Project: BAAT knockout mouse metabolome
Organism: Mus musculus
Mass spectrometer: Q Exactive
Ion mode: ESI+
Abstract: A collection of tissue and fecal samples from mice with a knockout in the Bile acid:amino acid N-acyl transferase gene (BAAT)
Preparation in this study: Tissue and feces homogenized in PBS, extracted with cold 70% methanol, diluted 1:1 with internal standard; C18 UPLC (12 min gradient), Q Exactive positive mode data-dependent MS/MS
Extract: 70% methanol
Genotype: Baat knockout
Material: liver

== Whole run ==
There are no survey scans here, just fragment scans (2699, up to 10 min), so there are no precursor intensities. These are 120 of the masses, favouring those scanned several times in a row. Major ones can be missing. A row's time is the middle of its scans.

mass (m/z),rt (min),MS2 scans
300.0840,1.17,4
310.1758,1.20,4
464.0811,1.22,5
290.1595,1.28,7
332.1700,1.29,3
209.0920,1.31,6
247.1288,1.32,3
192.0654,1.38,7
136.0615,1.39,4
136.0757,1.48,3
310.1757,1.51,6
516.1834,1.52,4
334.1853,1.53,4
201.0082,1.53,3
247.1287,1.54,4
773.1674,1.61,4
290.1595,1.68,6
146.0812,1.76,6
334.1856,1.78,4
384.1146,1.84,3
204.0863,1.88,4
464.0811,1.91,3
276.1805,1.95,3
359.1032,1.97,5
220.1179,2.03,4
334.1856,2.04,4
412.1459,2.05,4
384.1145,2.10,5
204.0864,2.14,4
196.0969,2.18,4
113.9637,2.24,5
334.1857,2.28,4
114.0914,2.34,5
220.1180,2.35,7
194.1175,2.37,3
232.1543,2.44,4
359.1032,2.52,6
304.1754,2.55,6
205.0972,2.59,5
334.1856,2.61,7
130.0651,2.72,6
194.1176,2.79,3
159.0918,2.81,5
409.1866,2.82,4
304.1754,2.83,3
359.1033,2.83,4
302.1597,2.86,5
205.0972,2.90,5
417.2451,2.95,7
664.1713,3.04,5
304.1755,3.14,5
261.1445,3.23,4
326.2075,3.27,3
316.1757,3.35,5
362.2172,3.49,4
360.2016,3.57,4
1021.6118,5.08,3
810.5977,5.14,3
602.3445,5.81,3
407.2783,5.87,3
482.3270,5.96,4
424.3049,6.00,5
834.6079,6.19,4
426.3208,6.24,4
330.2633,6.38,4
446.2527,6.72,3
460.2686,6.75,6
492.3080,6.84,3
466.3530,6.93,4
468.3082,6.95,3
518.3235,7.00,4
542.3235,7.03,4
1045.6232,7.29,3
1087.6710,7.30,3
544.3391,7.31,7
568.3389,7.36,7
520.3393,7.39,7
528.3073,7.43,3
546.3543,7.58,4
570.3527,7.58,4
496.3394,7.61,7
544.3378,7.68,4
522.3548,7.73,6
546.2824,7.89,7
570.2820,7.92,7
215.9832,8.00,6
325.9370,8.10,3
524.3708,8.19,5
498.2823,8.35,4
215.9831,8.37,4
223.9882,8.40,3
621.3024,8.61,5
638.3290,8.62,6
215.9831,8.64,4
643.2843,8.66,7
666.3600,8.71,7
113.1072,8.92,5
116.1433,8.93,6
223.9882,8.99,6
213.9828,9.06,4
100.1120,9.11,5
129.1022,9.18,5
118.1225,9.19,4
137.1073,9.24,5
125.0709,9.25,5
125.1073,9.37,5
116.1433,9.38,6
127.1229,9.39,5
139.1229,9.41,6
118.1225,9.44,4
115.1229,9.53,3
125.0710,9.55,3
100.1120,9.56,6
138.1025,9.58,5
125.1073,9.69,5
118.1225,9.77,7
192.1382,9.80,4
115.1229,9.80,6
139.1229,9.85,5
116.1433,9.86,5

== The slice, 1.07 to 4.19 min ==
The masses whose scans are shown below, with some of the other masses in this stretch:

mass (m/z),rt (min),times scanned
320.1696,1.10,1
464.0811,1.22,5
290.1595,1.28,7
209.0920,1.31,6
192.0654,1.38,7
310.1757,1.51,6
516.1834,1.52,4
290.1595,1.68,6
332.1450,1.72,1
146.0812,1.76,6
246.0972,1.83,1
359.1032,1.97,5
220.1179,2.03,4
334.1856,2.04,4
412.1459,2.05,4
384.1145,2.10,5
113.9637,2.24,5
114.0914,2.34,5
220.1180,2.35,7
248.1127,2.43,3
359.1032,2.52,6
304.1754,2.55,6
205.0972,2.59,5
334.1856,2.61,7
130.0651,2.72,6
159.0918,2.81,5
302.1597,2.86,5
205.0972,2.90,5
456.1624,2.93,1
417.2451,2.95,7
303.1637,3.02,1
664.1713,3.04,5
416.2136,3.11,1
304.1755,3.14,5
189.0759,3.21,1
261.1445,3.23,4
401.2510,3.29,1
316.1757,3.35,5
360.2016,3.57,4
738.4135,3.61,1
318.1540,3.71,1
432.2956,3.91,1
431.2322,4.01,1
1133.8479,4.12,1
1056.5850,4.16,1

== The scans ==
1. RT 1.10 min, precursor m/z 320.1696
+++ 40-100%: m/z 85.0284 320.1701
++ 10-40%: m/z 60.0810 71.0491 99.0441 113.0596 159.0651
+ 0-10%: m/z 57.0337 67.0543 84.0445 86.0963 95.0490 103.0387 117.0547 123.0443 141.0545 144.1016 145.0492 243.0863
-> Ion formula C14H26NO7+; adduct and structure open. Likely class: Fatty Acyls.
Annotated peaks: 320.1701 C14H26NO7+ (precursor); 243.0863 C11H15O6+; 159.0651 C7H11O4+; 145.0492 C6H9O4+; 144.1016 C7H14NO2+; 141.0545 C7H9O3+; 123.0443 C7H7O2+; 113.0596 C6H9O2+; 99.0441 C5H7O2+; 95.0490 C6H7O+; 85.0284 C4H5O2+; 71.0491 C4H7O+; 60.0810 C3H10N+; 57.0337 C3H5O+

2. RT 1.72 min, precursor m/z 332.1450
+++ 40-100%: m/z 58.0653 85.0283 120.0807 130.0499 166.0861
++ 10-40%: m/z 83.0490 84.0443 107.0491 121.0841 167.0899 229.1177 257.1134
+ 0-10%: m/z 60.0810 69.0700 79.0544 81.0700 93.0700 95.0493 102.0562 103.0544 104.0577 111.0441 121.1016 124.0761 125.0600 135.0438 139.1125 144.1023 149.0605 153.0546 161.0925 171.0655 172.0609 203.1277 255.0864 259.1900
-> Likely formula C13H21N3O7 ([M+H]+, ion C13H22N3O7+).
Annotated peaks: 257.1134 C11H17N2O5+ loss of C2H5NO2; 229.1177 C10H17N2O4+; 203.1277 C10H19O4+; 172.0609 C7H10NO4+; 166.0861 C9H12NO2+; 161.0925 C6H13N2O3+; 144.1023 C7H14NO2+; 139.1125 C9H15O+; 135.0438 C8H7O2+; 130.0499 C5H8NO3+; 121.1016 C9H13+; 120.0807 C8H10N+; 107.0491 C7H7O+; 103.0544 C8H7+; 85.0283 C4H5O2+; 84.0443 C4H6NO+; 83.0490 C5H7O+; 81.0700 C6H9+; 79.0544 C6H7+; 60.0810 C3H10N+; 58.0653 C3H8N+

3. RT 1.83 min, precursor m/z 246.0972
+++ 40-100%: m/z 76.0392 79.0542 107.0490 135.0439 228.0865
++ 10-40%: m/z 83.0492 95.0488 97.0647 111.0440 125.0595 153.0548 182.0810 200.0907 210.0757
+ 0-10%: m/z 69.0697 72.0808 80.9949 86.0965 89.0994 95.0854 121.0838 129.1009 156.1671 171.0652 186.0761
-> A weak lead: FA 8:2;O3 amide of glycine, C10H15NO6, [M+H]+.
Annotated peaks: 228.0865 C10H14NO5+ loss of H2O; 210.0757 C10H12NO4+ loss of 2 H2O; 200.0907 C9H14NO4+ loss of CH2O2; 186.0761 C8H12NO4+ loss of C2H4O2; 182.0810 C9H12NO3+ loss of CH2O2 + H2O; 171.0652 C8H11O4+ loss of C2H5NO2; 153.0548 C8H9O3+ loss of C2H7NO3; 135.0439 C8H7O2+; 125.0595 C7H9O2+; 111.0440 C6H7O2+; 107.0490 C7H7O+; 97.0647 C6H9O+; 95.0854 C7H11+; 95.0488 C6H7O+; 86.0965 C5H12N+; 83.0492 C5H7O+; 79.0542 C6H7+; 76.0392 C2H6NO2+; 72.0808 C4H10N+; 69.0697 C5H9+

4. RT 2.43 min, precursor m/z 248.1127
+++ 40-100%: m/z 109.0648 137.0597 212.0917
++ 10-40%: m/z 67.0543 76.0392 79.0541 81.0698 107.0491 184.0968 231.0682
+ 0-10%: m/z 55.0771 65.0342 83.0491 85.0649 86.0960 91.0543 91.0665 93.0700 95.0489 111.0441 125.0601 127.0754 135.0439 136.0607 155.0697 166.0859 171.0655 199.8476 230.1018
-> Likely formula C10H17NO6 ([M+H]+, ion C10H18NO6+). Likely class: Carboxylic acids and derivatives.
Annotated peaks: 230.1018 C10H16NO5+ loss of H2O; 212.0917 C10H14NO4+ loss of 2 H2O; 184.0968 C9H14NO3+ loss of CH2O2 + H2O; 171.0655 C8H11O4+ loss of C2H7NO2; 166.0859 C9H12NO2+; 155.0697 C8H11O3+ loss of C2H7NO3; 137.0597 C8H9O2+; 135.0439 C8H7O2+; 127.0754 C7H11O2+; 109.0648 C7H9O+; 107.0491 C7H7O+; 93.0700 C7H9+; 91.0543 C7H7+; 83.0491 C5H7O+; 81.0698 C6H9+; 79.0541 C6H7+; 76.0392 C2H6NO2+; 67.0543 C5H7+

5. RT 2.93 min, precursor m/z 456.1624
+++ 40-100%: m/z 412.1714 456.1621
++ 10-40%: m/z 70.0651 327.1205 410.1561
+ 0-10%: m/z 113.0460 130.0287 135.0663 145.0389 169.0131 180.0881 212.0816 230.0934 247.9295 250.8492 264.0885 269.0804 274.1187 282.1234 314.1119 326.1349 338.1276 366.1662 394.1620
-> Ion formula C20H22N7O6+; adduct and structure open. Likely class: Pteridines and derivatives.
Annotated peaks: 456.1621 C20H22N7O6+ (precursor); 412.1714 C19H22N7O4+ loss of CO2; 410.1561 C19H20N7O4+ loss of CH2O2; 394.1620 C19H20N7O3+ loss of CH2O3; 366.1662 C18H20N7O2+ loss of C2H2O4; 327.1205 C15H15N6O3+; 314.1119 C14H14N6O3+•; 282.1234 C16H16N3O2+; 274.1187 C14H16N3O3+; 264.0885 C14H10N5O+; 180.0881 C7H10N5O+; 145.0389 C8H5N2O+; 70.0651 C4H8N+

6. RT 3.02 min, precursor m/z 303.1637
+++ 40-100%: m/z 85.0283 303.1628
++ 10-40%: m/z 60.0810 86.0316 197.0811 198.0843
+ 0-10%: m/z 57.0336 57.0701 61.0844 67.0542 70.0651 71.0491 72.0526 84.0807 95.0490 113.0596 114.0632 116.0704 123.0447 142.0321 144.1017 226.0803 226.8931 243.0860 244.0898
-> Best ion formula, uncertain: C14H24NO6+. The selected precursor is its M+1 isotope peak.

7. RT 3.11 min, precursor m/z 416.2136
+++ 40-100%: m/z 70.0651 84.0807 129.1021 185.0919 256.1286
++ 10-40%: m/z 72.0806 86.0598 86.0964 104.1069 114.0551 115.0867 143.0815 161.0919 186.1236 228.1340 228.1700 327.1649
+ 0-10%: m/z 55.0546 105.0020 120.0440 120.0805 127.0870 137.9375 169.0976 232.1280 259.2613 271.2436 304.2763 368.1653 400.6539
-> Likely formula C17H29N5O7 ([M+H]+, ion C17H30N5O7+).
Annotated peaks: 327.1649 C14H23N4O5+ loss of C3H7NO2; 256.1286 C11H18N3O4+; 228.1700 C11H22N3O2+; 228.1340 C10H18N3O3+; 186.1236 C8H16N3O2+; 185.0919 C8H13N2O3+; 169.0976 C8H13N2O2+; 161.0919 C6H13N2O3+; 143.0815 C6H11N2O2+; 129.1021 C6H13N2O+; 127.0870 C6H11N2O+; 120.0805 C8H10N+; 120.0440 C7H6NO+; 115.0867 C5H11N2O+; 114.0551 C5H8NO2+; 104.1069 C5H14NO+; 86.0964 C5H12N+; 86.0598 C4H8NO+; 84.0807 C5H10N+; 72.0806 C4H10N+; 70.0651 C4H8N+

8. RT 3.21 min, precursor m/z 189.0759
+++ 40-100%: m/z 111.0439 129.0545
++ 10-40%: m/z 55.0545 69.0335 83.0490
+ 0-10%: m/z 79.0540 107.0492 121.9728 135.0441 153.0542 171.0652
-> Ion formula C8H13O5+; adduct and structure open.
Annotated peaks: 135.0441 C8H7O2+ loss of 3 H2O; 129.0545 C6H9O3+ loss of C2H4O2; 111.0439 C6H7O2+ loss of C2H6O3; 107.0492 C7H7O+; 83.0490 C5H7O+; 79.0540 C6H7+; 69.0335 C4H5O+; 55.0545 C4H7+

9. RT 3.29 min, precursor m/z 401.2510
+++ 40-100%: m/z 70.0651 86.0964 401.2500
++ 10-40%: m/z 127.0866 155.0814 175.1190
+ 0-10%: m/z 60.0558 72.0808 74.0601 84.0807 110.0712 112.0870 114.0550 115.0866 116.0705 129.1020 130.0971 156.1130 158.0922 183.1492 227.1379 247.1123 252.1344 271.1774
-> Best ion formula, uncertain: C17H33N6O5+.
Annotated peaks: 401.2500 C17H33N6O5+ (precursor); 175.1190 C6H15N4O2+; 158.0922 C6H12N3O2+; 156.1130 C7H14N3O+; 155.0814 C7H11N2O2+; 127.0866 C6H11N2O+; 116.0705 C5H10NO2+; 115.0866 C5H11N2O+; 86.0964 C5H12N+; 70.0651 C4H8N+

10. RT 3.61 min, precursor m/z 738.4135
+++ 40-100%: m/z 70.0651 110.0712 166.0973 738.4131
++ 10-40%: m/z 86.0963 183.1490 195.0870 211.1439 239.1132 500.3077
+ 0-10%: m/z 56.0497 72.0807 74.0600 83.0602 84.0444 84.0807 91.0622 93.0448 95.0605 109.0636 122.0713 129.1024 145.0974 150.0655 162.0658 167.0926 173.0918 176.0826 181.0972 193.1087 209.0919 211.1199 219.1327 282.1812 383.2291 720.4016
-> Formula C39H53F2N7O5 ([M+H]+), rings plus double bonds: 16. No structure assigned.
Annotated peaks: 738.4131 C39H54F2N7O5+ (precursor); 720.4016 C39H52F2N7O4+ loss of H2O; 239.1132 C10H15N4O3+; 211.1439 C11H19N2O2+; 211.1199 C6H16FN4O3+; 209.0919 C10H13N2O3+; 195.0870 C8H11N4O2+; 183.1490 C10H19N2O+; 181.0972 C9H13N2O2+; 173.0918 C7H13N2O3+; 167.0926 C7H11N4O+; 166.0973 C8H12N3O+; 129.1024 C6H13N2O+; 110.0712 C5H8N3+; 86.0963 C5H12N+; 84.0807 C5H10N+; 84.0444 C4H6NO+; 83.0602 C4H7N2+; 74.0600 C3H8NO+; 72.0807 C4H10N+; 70.0651 C4H8N+

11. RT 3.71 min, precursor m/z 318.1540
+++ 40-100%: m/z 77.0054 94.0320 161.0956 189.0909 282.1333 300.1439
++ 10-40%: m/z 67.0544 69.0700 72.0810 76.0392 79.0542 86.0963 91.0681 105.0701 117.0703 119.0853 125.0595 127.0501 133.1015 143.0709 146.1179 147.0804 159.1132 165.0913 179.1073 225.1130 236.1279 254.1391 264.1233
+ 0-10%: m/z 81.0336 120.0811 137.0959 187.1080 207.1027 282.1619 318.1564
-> Ion formula C14H24NO7+; adduct and structure open.
Annotated peaks: 318.1564 C14H24NO7+ (precursor); 300.1439 C14H22NO6+ loss of H2O; 282.1333 C14H20NO5+ loss of 2 H2O; 264.1233 C14H18NO4+ loss of 3 H2O; 254.1391 C13H20NO4+ loss of CH2O2 + H2O; 236.1279 C13H18NO3+; 225.1130 C12H17O4+ loss of C2H7NO3; 189.0909 C12H13O2+; 179.1073 C11H15O2+; 165.0913 C10H13O2+; 161.0956 C11H13O+; 147.0804 C10H11O+; 146.1179 C7H16NO2+; 143.0709 C7H11O3+; 137.0959 C9H13O+; 133.1015 C10H13+; 125.0595 C7H9O2+; 120.0811 C8H10N+; 119.0853 C9H11+; 117.0703 C9H9+; 105.0701 C8H9+; 86.0963 C5H12N+; 81.0336 C5H5O+; 79.0542 C6H7+; 76.0392 C2H6NO2+; 72.0810 C4H10N+; 69.0700 C5H9+; 67.0544 C5H7+

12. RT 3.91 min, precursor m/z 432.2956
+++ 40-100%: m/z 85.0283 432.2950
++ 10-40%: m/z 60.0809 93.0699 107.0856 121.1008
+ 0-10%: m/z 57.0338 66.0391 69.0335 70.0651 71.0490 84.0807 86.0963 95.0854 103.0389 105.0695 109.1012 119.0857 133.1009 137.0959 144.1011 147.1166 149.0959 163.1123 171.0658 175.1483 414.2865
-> Best ion formula, uncertain: C22H42NO7+.
Annotated peaks: 432.2950 C22H42NO7+ (precursor); 175.1483 C13H19+; 171.0658 C8H11O4+; 163.1123 C11H15O+; 149.0959 C10H13O+; 147.1166 C11H15+; 144.1011 C7H14NO2+; 137.0959 C9H13O+; 133.1009 C10H13+; 121.1008 C9H13+; 119.0857 C9H11+; 109.1012 C8H13+; 107.0856 C8H11+; 105.0695 C8H9+; 103.0389 C4H7O3+; 95.0854 C7H11+; 93.0699 C7H9+; 86.0963 C5H12N+; 85.0283 C4H5O2+; 84.0807 C5H10N+; 71.0490 C4H7O+; 70.0651 C4H8N+; 69.0335 C4H5O+; 60.0809 C3H10N+; 57.0338 C3H5O+

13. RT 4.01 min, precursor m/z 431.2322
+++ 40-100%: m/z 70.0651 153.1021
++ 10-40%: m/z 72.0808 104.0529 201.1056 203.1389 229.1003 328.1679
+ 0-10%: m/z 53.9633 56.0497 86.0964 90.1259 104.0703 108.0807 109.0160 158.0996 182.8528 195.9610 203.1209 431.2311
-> Likely formula C19H34N4O5S ([M+H]+, ion C19H35N4O5S+).
Annotated peaks: 431.2311 C19H35N4O5S+ (precursor); 328.1679 C15H26N3O3S+; 203.1389 C9H19N2O3+; 203.1209 C9H19N2OS+; 201.1056 C9H17N2OS+; 158.0996 C8H16NS+; 153.1021 C8H13N2O+; 104.0529 C4H10NS+; 86.0964 C5H12N+; 72.0808 C4H10N+; 70.0651 C4H8N+

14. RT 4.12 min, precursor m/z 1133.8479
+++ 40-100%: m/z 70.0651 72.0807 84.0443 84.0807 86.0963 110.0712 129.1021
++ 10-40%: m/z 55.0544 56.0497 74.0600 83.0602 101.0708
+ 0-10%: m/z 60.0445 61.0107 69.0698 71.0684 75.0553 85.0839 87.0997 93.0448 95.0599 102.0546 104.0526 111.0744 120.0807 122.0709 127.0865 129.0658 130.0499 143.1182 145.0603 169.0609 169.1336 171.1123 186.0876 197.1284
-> Fragments with one fitting formula: 169.1336 C9H17N2O+, 143.1182 C7H15N2O+, 130.0499 C5H8NO3+, 129.1021 C6H13N2O+, 110.0712 C5H8N3+, 101.0708 C4H9N2O+, 93.0448 C5H5N2+, 86.0963 C5H12N+, 84.0807 C5H10N+, 84.0443 C4H6NO+, 83.0602 C4H7N2+, 75.0553 C2H7N2O+, 74.0600 C3H8NO+, 72.0807 C4H10N+, 70.0651 C4H8N+, 69.0698 C5H9+, 60.0445 C2H6NO+, 56.0497 C3H6N+, 55.0544 C4H7+. Possible markers: 110.0712 (histidine immonium), 86.0963 (leucine or isoleucine immonium), 84.0807 (lysine or pipecolate immonium).

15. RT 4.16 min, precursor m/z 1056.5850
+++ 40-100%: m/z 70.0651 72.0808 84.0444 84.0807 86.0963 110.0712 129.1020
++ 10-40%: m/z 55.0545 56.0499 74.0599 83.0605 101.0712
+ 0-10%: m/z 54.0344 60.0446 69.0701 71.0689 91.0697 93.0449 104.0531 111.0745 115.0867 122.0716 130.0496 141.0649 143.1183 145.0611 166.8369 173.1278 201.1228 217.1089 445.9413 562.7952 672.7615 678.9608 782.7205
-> Fragments with one fitting formula: 145.0611 C5H9N2O3+, 143.1183 C7H15N2O+, 130.0496 C5H8NO3+, 129.1020 C6H13N2O+, 115.0867 C5H11N2O+, 110.0712 C5H8N3+, 101.0712 C4H9N2O+, 93.0449 C5H5N2+, 86.0963 C5H12N+, 84.0807 C5H10N+, 84.0444 C4H6NO+, 83.0605 C4H7N2+, 74.0599 C3H8NO+, 72.0808 C4H10N+, 70.0651 C4H8N+, 60.0446 C2H6NO+, 56.0499 C3H6N+, 55.0545 C4H7+. Possible markers: 110.0712 (histidine immonium), 86.0963 (leucine or isoleucine immonium), 84.0807 (lysine or pipecolate immonium).

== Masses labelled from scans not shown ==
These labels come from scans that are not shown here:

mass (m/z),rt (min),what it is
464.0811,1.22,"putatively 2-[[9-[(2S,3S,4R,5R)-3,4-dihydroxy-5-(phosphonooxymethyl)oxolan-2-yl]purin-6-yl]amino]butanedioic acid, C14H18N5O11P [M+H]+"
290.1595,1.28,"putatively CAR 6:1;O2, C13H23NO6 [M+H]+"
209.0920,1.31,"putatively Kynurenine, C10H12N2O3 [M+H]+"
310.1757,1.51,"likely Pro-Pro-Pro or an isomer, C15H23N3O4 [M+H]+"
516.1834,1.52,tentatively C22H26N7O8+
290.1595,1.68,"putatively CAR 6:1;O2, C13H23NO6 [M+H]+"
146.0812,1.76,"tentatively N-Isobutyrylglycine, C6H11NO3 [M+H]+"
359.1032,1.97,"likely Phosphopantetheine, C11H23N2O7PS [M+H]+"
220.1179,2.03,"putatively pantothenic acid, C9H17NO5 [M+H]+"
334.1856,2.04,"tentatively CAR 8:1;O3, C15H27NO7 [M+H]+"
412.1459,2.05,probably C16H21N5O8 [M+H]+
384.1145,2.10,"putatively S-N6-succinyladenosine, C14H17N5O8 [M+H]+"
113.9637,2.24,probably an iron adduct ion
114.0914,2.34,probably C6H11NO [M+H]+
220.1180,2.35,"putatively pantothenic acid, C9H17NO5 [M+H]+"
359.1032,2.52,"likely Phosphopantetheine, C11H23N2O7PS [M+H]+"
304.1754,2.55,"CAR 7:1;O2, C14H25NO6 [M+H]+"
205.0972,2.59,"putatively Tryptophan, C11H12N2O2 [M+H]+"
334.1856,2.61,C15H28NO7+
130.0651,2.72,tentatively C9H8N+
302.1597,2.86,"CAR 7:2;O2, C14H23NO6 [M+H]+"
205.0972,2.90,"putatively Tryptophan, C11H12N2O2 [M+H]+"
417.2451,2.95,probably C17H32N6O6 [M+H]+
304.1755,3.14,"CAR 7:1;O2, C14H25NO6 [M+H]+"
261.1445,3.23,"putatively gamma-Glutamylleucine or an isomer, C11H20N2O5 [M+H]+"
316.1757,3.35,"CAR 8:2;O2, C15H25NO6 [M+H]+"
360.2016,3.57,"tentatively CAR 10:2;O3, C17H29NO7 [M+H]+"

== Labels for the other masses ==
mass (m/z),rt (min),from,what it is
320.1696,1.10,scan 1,C14H26NO7+
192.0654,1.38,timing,probably [M+H-NH3]+ of the molecule that gives 209.0920 (putatively Kynurenine)
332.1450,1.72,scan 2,probably C13H21N3O7 [M+H]+
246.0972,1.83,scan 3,"tentatively FA 8:2;O3 amide of glycine, C10H15NO6 [M+H]+"
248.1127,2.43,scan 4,probably C10H17NO6 [M+H]+
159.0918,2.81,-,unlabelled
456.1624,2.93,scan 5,C20H22N7O6+
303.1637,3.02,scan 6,perhaps an isotope peak of C14H24NO6+
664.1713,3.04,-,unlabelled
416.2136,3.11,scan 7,probably C17H29N5O7 [M+H]+
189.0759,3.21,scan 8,C8H13O5+
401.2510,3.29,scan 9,tentatively C17H33N6O5+
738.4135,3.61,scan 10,probably C39H53F2N7O5 [M+H]+
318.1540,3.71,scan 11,C14H24NO7+
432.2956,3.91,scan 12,tentatively C22H42NO7+
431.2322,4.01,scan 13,probably C19H34N4O5S [M+H]+
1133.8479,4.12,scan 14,unlabelled
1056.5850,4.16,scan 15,unlabelled

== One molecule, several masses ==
- At 1.31 min, 2 masses probably come from one molecule, putatively Kynurenine (C10H12N2O3): 209.0920 [M+H]+ and 192.0654 [M+H-NH3]+.